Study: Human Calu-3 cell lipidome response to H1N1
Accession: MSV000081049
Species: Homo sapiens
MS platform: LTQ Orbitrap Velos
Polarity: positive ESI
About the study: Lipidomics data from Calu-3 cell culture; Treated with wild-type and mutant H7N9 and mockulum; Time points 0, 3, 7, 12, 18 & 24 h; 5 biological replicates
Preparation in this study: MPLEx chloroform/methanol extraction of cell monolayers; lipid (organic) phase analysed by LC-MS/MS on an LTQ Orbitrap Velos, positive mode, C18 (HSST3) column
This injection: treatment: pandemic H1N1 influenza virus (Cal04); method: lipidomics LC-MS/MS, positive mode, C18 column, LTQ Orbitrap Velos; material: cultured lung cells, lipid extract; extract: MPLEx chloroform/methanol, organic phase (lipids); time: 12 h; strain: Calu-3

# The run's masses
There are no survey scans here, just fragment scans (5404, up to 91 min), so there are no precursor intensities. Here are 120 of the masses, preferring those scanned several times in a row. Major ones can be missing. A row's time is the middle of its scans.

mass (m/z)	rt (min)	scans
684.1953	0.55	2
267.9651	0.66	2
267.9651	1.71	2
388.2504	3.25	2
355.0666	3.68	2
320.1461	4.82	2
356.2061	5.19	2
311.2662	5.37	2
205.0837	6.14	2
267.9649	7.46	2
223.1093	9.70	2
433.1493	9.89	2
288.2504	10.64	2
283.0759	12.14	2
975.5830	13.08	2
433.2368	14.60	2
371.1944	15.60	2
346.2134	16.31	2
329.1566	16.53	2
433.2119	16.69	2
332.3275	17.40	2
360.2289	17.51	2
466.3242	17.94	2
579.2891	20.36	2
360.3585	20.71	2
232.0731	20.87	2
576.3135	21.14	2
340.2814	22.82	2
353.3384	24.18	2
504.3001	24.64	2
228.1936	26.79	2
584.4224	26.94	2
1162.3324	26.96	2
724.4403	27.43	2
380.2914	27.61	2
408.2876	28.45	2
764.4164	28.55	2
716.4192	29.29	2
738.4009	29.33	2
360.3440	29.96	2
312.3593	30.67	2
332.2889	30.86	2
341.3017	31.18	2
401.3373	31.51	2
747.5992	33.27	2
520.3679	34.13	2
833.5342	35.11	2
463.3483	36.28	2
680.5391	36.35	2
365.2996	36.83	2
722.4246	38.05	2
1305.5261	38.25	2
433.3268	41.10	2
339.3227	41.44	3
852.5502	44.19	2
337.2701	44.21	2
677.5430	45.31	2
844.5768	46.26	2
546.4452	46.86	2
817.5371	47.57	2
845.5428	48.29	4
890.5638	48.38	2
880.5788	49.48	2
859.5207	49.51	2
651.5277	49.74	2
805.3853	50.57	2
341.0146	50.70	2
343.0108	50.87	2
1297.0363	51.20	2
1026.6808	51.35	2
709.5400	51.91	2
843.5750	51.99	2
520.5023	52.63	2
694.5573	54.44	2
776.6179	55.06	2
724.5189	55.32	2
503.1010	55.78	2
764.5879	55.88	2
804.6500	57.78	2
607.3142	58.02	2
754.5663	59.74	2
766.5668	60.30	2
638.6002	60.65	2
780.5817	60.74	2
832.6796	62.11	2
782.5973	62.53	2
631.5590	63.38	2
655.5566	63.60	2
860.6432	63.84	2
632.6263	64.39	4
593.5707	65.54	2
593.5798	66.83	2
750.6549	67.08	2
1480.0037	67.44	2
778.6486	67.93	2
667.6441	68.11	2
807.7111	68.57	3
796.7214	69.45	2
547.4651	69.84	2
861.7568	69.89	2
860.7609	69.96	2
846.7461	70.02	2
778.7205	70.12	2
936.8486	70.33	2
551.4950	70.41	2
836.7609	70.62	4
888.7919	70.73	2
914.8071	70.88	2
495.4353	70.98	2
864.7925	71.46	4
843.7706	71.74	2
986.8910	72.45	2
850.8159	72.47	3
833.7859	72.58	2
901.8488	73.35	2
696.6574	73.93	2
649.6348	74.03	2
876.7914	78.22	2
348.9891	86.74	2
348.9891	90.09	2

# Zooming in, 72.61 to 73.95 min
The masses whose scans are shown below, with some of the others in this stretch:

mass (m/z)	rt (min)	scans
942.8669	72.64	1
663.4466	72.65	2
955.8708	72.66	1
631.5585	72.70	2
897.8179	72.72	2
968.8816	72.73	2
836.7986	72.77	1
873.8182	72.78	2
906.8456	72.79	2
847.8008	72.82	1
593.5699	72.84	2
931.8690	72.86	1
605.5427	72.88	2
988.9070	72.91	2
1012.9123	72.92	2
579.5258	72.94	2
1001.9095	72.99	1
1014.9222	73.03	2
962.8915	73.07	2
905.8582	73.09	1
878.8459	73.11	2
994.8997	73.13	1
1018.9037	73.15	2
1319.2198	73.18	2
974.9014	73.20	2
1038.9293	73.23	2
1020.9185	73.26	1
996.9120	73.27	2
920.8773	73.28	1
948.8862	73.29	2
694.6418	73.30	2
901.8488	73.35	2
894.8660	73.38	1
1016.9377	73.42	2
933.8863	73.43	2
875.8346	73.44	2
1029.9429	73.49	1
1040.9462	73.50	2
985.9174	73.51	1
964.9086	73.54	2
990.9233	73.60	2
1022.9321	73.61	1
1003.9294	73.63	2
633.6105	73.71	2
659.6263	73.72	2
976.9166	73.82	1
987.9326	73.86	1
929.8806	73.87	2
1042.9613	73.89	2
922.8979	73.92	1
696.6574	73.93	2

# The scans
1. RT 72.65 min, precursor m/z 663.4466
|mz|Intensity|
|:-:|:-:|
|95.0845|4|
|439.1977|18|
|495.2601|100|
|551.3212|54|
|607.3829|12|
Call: Likely Tris(2,4-di-tert-butylphenyl)phosphate, CC(C)(C)c1ccc(OP(=O)(Oc2ccc(C(C)(C)C)cc2C(C)(C)C)Oc2ccc(C(C)(C)C)cc2C(C)(C)C)c(C(C)(C)C)c1 (C42H63O4P, [M+H]+). Confidence 0.80. Class: Organic phosphoric acids and derivatives.
Chance of each structure for C42H63O4P [M+H]+: Tris(2,4-di-tert-butylphenyl)phosphate, CC(C)(C)c1ccc(OP(=O)(Oc2ccc(C(C)(C)C)cc2C(C)(C)C)Oc2ccc(C(C)(C)C)cc2C(C)(C)C)c(C(C)(C)C)c1 (80%) | tris(3,5-ditert-butylphenyl) phosphate, CC(C)(C)c1cc(OP(=O)(Oc2cc(C(C)(C)C)cc(C(C)(C)C)c2)Oc2cc(C(C)(C)C)cc(C(C)(C)C)c2)cc(C(C)(C)C)c1 (4%) | other (16%)
Peak formulas, by exact mass: m/z 95.0845 C7H11+ | m/z 439.1977 C26H32O4P+ | m/z 495.2601 C30H40O4P+ | m/z 551.3212 C34H48O4P+ | m/z 607.3829 C38H56O4P+ (C4H8 lost)

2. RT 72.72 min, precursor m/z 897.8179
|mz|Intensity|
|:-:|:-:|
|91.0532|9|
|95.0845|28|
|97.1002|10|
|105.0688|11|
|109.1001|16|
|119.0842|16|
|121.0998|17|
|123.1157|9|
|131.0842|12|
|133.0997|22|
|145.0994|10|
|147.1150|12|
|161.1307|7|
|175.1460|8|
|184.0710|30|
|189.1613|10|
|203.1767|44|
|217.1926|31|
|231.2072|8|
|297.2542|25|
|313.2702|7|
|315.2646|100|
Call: Ion C59H109O5+, likely [M+H]+ of C59H108O5; structure open. Confidence 0.94. Class: Glycerolipids.
Peak formulas, by exact mass: m/z 91.0532 C7H7+ | m/z 95.0845 C7H11+ | m/z 97.1002 C7H13+ | m/z 105.0688 C8H9+ | m/z 109.1001 C8H13+ | m/z 119.0842 C9H11+ | m/z 121.0998 C9H13+ | m/z 123.1157 C9H15+ | m/z 131.0842 C10H11+ | m/z 133.0997 C10H13+ | m/z 145.0994 C11H13+ | m/z 147.1150 C11H15+ | m/z 161.1307 C12H17+ | m/z 175.1460 C13H19+ | m/z 189.1613 C14H21+ | m/z 203.1767 C15H23+ | m/z 217.1926 C16H25+ | m/z 297.2542 C22H33+ | m/z 313.2702 C19H37O3+ | m/z 315.2646 C22H35O+

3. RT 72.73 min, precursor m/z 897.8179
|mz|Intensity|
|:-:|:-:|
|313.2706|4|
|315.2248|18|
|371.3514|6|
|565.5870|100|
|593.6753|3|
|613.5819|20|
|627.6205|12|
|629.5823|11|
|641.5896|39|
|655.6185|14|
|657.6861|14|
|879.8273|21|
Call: Ion formula probably C59H109O5+.

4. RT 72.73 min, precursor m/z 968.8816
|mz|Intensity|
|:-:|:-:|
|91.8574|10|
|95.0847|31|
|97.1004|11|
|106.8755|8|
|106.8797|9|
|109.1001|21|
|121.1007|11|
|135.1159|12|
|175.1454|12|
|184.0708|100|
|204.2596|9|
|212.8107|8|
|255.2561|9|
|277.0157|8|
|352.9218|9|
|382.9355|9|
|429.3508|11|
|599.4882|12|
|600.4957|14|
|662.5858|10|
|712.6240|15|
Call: Small ions: 109.1001 C8H13+, 97.1004 C7H13+, 95.0847 C7H11+.

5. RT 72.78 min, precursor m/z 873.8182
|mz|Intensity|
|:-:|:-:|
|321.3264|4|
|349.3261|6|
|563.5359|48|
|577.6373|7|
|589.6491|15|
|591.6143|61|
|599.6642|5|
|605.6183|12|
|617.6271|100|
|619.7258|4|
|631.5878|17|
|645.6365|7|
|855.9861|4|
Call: Ion formula probably C57H109O5+.

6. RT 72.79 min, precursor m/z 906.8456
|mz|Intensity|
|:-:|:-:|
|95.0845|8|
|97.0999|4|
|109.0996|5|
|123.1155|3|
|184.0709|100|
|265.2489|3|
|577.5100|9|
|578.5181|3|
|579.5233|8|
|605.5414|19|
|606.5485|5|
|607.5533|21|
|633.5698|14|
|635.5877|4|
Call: Small ions: 109.0996 C8H13+, 95.0845 C7H11+.

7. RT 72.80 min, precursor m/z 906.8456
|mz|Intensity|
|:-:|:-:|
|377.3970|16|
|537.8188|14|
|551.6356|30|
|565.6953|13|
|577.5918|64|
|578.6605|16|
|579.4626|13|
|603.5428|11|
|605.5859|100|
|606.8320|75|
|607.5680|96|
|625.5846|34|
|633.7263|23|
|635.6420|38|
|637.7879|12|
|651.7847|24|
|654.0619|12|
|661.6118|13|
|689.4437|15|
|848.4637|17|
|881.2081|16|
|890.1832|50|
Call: Ion formula probably C58H113O6+. What was isolated is the M+1 isotope of that ion.

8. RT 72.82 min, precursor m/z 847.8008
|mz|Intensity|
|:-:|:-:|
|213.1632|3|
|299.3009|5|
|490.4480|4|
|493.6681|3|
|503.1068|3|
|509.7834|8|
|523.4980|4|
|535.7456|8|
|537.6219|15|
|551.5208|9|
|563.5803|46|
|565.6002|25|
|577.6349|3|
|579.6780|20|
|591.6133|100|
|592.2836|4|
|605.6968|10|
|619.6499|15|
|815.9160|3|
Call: Ion formula probably C55H107O5+. This scan alone may not settle the call.

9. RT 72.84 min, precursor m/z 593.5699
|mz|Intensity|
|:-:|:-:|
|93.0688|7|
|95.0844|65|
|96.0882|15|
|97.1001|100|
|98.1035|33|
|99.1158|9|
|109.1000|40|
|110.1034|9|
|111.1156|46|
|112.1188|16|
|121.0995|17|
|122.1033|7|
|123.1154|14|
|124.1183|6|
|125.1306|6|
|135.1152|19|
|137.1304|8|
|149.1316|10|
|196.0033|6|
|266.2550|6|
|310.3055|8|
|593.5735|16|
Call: Small ions: 135.1152 C10H15+, 123.1154 C9H15+, 121.0995 C9H13+, 111.1156 C8H15+, 109.1000 C8H13+, 99.1158 C7H15+, 97.1001 C7H13+, 95.0844 C7H11+, 93.0688 C7H9+.

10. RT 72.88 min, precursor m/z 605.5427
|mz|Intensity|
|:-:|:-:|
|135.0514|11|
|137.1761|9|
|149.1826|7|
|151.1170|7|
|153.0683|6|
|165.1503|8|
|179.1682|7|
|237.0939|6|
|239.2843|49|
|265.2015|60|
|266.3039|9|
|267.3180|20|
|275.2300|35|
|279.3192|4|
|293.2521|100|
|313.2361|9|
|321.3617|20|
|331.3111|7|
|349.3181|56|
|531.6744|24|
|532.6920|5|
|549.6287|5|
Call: The ion is C39H73O4+. This scan alone may not settle the call. Much of the strong signal is not assigned to this ion.

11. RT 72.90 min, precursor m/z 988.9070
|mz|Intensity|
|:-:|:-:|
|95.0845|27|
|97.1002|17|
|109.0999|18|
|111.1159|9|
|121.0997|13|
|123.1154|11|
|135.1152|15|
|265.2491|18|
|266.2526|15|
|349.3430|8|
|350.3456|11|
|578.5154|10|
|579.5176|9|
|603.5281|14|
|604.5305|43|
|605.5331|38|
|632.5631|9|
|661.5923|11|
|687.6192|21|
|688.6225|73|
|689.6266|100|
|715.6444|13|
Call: Small ions: 135.1152 C10H15+, 123.1154 C9H15+, 121.0997 C9H13+, 111.1159 C8H15+, 109.0999 C8H13+, 97.1002 C7H13+, 95.0845 C7H11+.

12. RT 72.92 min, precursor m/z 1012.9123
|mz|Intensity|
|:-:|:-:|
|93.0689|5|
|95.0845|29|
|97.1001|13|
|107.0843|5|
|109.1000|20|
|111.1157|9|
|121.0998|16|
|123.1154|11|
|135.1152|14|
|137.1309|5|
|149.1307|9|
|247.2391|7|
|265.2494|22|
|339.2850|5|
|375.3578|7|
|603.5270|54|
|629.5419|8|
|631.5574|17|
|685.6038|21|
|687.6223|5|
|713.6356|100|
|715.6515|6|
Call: Ion C65H122NO6+, likely [M+NH4]+ of C65H118O6; structure open. Confidence 0.97. Class: Glycerolipids.
Peak formulas, by exact mass: m/z 93.0689 C7H9+ | m/z 95.0845 C7H11+ | m/z 97.1001 C7H13+ | m/z 107.0843 C8H11+ | m/z 109.1000 C8H13+ | m/z 111.1157 C8H15+ | m/z 121.0998 C9H13+ | m/z 123.1154 C9H15+ | m/z 135.1152 C10H15+ | m/z 137.1309 C10H17+ | m/z 149.1307 C11H17+ | m/z 247.2391 C18H31+ | m/z 265.2494 C18H33O+ | m/z 339.2850 C21H39O3+ | m/z 375.3578 C26H47O+ | m/z 603.5270 C39H71O4+ | m/z 629.5419 C41H73O4+ | m/z 631.5574 C41H75O4+ | m/z 685.6038 C45H81O4+ | m/z 687.6223 C45H83O4+ | m/z 713.6356 C47H85O4+ | m/z 715.6515 C47H87O4+

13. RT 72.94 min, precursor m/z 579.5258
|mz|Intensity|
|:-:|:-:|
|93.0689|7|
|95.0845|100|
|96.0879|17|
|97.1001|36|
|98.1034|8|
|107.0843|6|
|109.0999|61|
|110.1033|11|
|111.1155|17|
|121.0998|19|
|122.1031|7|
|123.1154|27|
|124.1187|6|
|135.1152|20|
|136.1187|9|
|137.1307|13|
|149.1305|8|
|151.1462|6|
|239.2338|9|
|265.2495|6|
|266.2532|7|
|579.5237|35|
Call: Small ions: 151.1462 C11H19+, 149.1305 C11H17+, 137.1307 C10H17+, 135.1152 C10H15+, 123.1154 C9H15+, 121.0998 C9H13+, 111.1155 C8H15+, 109.0999 C8H13+, 107.0843 C8H11+, 97.1001 C7H13+, 95.0845 C7H11+, 93.0689 C7H9+.

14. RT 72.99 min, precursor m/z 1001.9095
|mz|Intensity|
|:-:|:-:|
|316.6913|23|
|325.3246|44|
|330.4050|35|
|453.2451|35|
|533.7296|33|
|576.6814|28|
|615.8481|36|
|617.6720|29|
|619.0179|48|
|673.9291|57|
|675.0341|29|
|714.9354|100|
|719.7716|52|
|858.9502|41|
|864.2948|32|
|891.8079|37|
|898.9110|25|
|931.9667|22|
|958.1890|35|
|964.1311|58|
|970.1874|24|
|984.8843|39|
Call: Ion formula probably C63H121N2O6+. This ion alone may not settle the call.

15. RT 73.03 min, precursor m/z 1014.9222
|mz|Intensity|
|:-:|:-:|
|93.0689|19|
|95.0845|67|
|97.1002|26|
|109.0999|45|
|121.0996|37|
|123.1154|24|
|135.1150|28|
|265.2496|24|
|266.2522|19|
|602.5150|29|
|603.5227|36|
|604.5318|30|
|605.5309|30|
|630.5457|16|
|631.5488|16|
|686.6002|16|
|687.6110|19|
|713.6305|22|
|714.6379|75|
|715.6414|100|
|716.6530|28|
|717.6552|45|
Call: Small ions: 135.1150 C10H15+, 123.1154 C9H15+, 121.0996 C9H13+, 109.0999 C8H13+, 97.1002 C7H13+, 95.0845 C7H11+, 93.0689 C7H9+.

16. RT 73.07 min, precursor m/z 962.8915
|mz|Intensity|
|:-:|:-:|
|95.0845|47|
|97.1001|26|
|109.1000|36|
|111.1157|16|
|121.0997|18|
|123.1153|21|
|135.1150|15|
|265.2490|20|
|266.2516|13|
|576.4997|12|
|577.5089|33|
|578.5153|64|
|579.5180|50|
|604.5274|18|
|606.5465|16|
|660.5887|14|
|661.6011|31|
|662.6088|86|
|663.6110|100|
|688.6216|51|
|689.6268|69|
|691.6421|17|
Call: Ion formula probably C61H118NO6+. What was isolated is the M+2 isotope of that ion.

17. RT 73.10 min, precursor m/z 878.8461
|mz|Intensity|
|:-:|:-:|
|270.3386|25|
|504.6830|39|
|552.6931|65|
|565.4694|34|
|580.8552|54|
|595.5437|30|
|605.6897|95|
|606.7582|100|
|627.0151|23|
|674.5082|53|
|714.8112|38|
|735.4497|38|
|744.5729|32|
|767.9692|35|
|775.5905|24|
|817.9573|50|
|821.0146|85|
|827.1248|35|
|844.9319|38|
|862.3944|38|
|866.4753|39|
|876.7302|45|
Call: Ion formula probably C56H112NO5+. This scan alone may not settle the call.

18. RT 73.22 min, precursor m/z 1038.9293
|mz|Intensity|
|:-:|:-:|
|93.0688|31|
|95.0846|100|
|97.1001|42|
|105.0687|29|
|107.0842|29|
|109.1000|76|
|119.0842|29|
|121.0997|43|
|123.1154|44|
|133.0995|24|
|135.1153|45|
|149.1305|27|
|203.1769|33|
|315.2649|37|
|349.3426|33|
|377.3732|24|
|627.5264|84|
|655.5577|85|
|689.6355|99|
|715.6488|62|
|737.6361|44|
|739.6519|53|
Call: Ion C67H124NO6+, likely [M+NH4]+ of C67H120O6; structure open. Confidence 0.96. Class: Glycerolipids.
Peak formulas, by exact mass: m/z 93.0688 C7H9+ | m/z 95.0846 C7H11+ | m/z 97.1001 C7H13+ | m/z 105.0687 C8H9+ | m/z 107.0842 C8H11+ | m/z 109.1000 C8H13+ | m/z 119.0842 C9H11+ | m/z 121.0997 C9H13+ | m/z 123.1154 C9H15+ | m/z 133.0995 C10H13+ | m/z 135.1153 C10H15+ | m/z 149.1305 C11H17+ | m/z 203.1769 C15H23+ | m/z 315.2649 C22H35O+ | m/z 349.3426 C24H45O+ | m/z 377.3732 C26H49O+ | m/z 627.5264 C41H71O4+ | m/z 655.5577 C43H75O4+ | m/z 689.6355 C45H85O4+ | m/z 737.6361 C49H85O4+ | m/z 739.6519 C49H87O4+

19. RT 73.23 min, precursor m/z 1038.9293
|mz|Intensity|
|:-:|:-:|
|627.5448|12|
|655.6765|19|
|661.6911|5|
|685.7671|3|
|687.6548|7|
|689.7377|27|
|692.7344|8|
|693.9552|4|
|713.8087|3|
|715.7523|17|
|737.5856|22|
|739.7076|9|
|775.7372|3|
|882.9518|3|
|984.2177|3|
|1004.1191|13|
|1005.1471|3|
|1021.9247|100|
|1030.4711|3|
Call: The ion is C67H124NO6+. This scan alone may not settle the call.

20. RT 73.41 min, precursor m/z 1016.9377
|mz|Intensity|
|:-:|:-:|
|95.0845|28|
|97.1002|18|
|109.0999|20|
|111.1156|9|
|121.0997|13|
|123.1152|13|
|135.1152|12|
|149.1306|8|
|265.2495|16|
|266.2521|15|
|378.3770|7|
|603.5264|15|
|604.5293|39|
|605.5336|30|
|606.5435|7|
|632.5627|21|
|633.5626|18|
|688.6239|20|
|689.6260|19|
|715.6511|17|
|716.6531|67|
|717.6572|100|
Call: Small ions: 149.1306 C11H17+, 135.1152 C10H15+, 123.1152 C9H15+, 121.0997 C9H13+, 111.1156 C8H15+, 109.0999 C8H13+, 97.1002 C7H13+, 95.0845 C7H11+.

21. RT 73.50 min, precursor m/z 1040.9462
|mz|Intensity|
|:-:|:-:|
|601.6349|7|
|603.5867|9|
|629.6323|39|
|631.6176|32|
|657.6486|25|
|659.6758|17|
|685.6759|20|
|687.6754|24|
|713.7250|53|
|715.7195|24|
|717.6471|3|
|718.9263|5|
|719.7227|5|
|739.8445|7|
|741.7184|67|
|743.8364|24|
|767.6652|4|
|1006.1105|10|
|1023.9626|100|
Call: Ion formula probably C67H126NO6+. This scan alone may not settle the call.

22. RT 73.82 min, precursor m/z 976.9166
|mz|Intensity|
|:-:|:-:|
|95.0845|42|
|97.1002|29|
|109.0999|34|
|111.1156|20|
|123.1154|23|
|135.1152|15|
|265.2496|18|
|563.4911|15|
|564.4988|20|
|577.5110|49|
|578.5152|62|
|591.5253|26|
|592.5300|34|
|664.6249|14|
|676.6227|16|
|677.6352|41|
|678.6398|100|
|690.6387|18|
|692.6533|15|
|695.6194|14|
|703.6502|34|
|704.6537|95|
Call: Lipid: TG 59:1 (C62H118O6, [M+NH4]+). Sum composition; the individual chains are not resolved.
Peak formulas, by exact mass: m/z 95.0845 C7H11+ | m/z 97.1002 C7H13+ | m/z 109.0999 C8H13+ | m/z 111.1156 C8H15+ | m/z 123.1154 C9H15+ | m/z 135.1152 C10H15+ | m/z 265.2496 C18H33O+ | m/z 677.6352 C44H85O4+

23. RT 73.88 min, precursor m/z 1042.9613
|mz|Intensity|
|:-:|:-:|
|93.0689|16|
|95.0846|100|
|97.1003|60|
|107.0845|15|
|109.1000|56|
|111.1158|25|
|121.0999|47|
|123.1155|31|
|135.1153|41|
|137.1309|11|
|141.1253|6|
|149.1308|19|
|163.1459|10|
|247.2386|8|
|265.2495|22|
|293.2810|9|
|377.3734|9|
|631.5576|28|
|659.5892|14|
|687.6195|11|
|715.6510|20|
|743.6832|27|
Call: Ion formula probably C67H128NO6+.
Peak formulas, by exact mass: m/z 93.0689 C7H9+ | m/z 95.0846 C7H11+ | m/z 97.1003 C7H13+ | m/z 107.0845 C8H11+ | m/z 109.1000 C8H13+ | m/z 111.1158 C8H15+ | m/z 121.0999 C9H13+ | m/z 123.1155 C9H15+ | m/z 135.1153 C10H15+ | m/z 137.1309 C10H17+ | m/z 141.1253 C9H17O+ | m/z 149.1308 C11H17+ | m/z 163.1459 C12H19+ | m/z 247.2386 C18H31+ | m/z 265.2495 C18H33O+ | m/z 293.2810 C20H37O+ | m/z 377.3734 C26H49O+ | m/z 631.5576 C41H75O4+ | m/z 659.5892 C43H79O4+ | m/z 687.6195 C45H83O4+ | m/z 715.6510 C47H87O4+ | m/z 743.6832 C49H91O4+

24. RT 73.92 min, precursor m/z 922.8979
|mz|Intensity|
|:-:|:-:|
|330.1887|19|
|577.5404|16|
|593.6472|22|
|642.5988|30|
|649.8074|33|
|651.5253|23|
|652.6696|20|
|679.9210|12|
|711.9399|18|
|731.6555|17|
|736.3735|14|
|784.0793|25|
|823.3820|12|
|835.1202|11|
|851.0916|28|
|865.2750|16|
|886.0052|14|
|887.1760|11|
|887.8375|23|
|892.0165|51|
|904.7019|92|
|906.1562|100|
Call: Ion formula probably C59H118NO5+. What was isolated is the M+2 isotope of that ion.

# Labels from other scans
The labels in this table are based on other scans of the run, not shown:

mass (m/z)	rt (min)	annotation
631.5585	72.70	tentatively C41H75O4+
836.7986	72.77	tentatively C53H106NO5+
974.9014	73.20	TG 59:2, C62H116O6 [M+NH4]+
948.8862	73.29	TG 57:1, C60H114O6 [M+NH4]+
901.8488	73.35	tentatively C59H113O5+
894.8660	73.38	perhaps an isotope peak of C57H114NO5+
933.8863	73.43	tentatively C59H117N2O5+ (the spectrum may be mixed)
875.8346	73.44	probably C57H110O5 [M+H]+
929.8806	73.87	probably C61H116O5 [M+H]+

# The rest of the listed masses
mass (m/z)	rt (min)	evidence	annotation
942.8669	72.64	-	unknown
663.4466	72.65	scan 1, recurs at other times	likely Tris(2,4-di-tert-butylphenyl)phosphate, C42H63O4P [M+H]+, usually a lab contaminant (perhaps background, or a peak's tail)
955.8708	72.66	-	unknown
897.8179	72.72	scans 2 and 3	probably C59H108O5 [M+H]+
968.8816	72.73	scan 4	unknown
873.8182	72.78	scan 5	tentatively C57H109O5+
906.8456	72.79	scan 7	perhaps an isotope peak of C58H113O6+
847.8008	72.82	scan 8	tentatively C55H107O5+
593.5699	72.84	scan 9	unknown
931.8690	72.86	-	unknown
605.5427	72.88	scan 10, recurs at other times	probably C39H73O4+ (the spectrum may be mixed) (perhaps background, or a peak's tail)
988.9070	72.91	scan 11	unknown
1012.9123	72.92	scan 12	probably C65H118O6 [M+NH4]+
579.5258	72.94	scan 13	unknown
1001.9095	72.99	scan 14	tentatively C63H121N2O6+
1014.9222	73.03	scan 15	unknown
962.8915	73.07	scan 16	perhaps an isotope peak of C61H118NO6+
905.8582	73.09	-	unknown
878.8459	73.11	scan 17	tentatively C56H112NO5+
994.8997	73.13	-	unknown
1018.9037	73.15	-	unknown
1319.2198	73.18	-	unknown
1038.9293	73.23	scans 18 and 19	probably C67H120O6 [M+NH4]+
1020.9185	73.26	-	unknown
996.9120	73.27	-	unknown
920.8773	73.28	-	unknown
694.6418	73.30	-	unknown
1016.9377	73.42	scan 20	unknown
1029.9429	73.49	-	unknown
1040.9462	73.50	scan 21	tentatively C67H126NO6+
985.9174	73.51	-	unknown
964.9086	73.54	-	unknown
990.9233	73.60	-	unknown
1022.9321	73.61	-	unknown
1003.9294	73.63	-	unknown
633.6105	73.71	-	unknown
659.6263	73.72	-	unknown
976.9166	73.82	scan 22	TG 59:1, C62H118O6 [M+NH4]+
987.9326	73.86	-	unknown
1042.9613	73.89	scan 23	tentatively C67H128NO6+
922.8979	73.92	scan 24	perhaps an isotope peak of C59H118NO5+
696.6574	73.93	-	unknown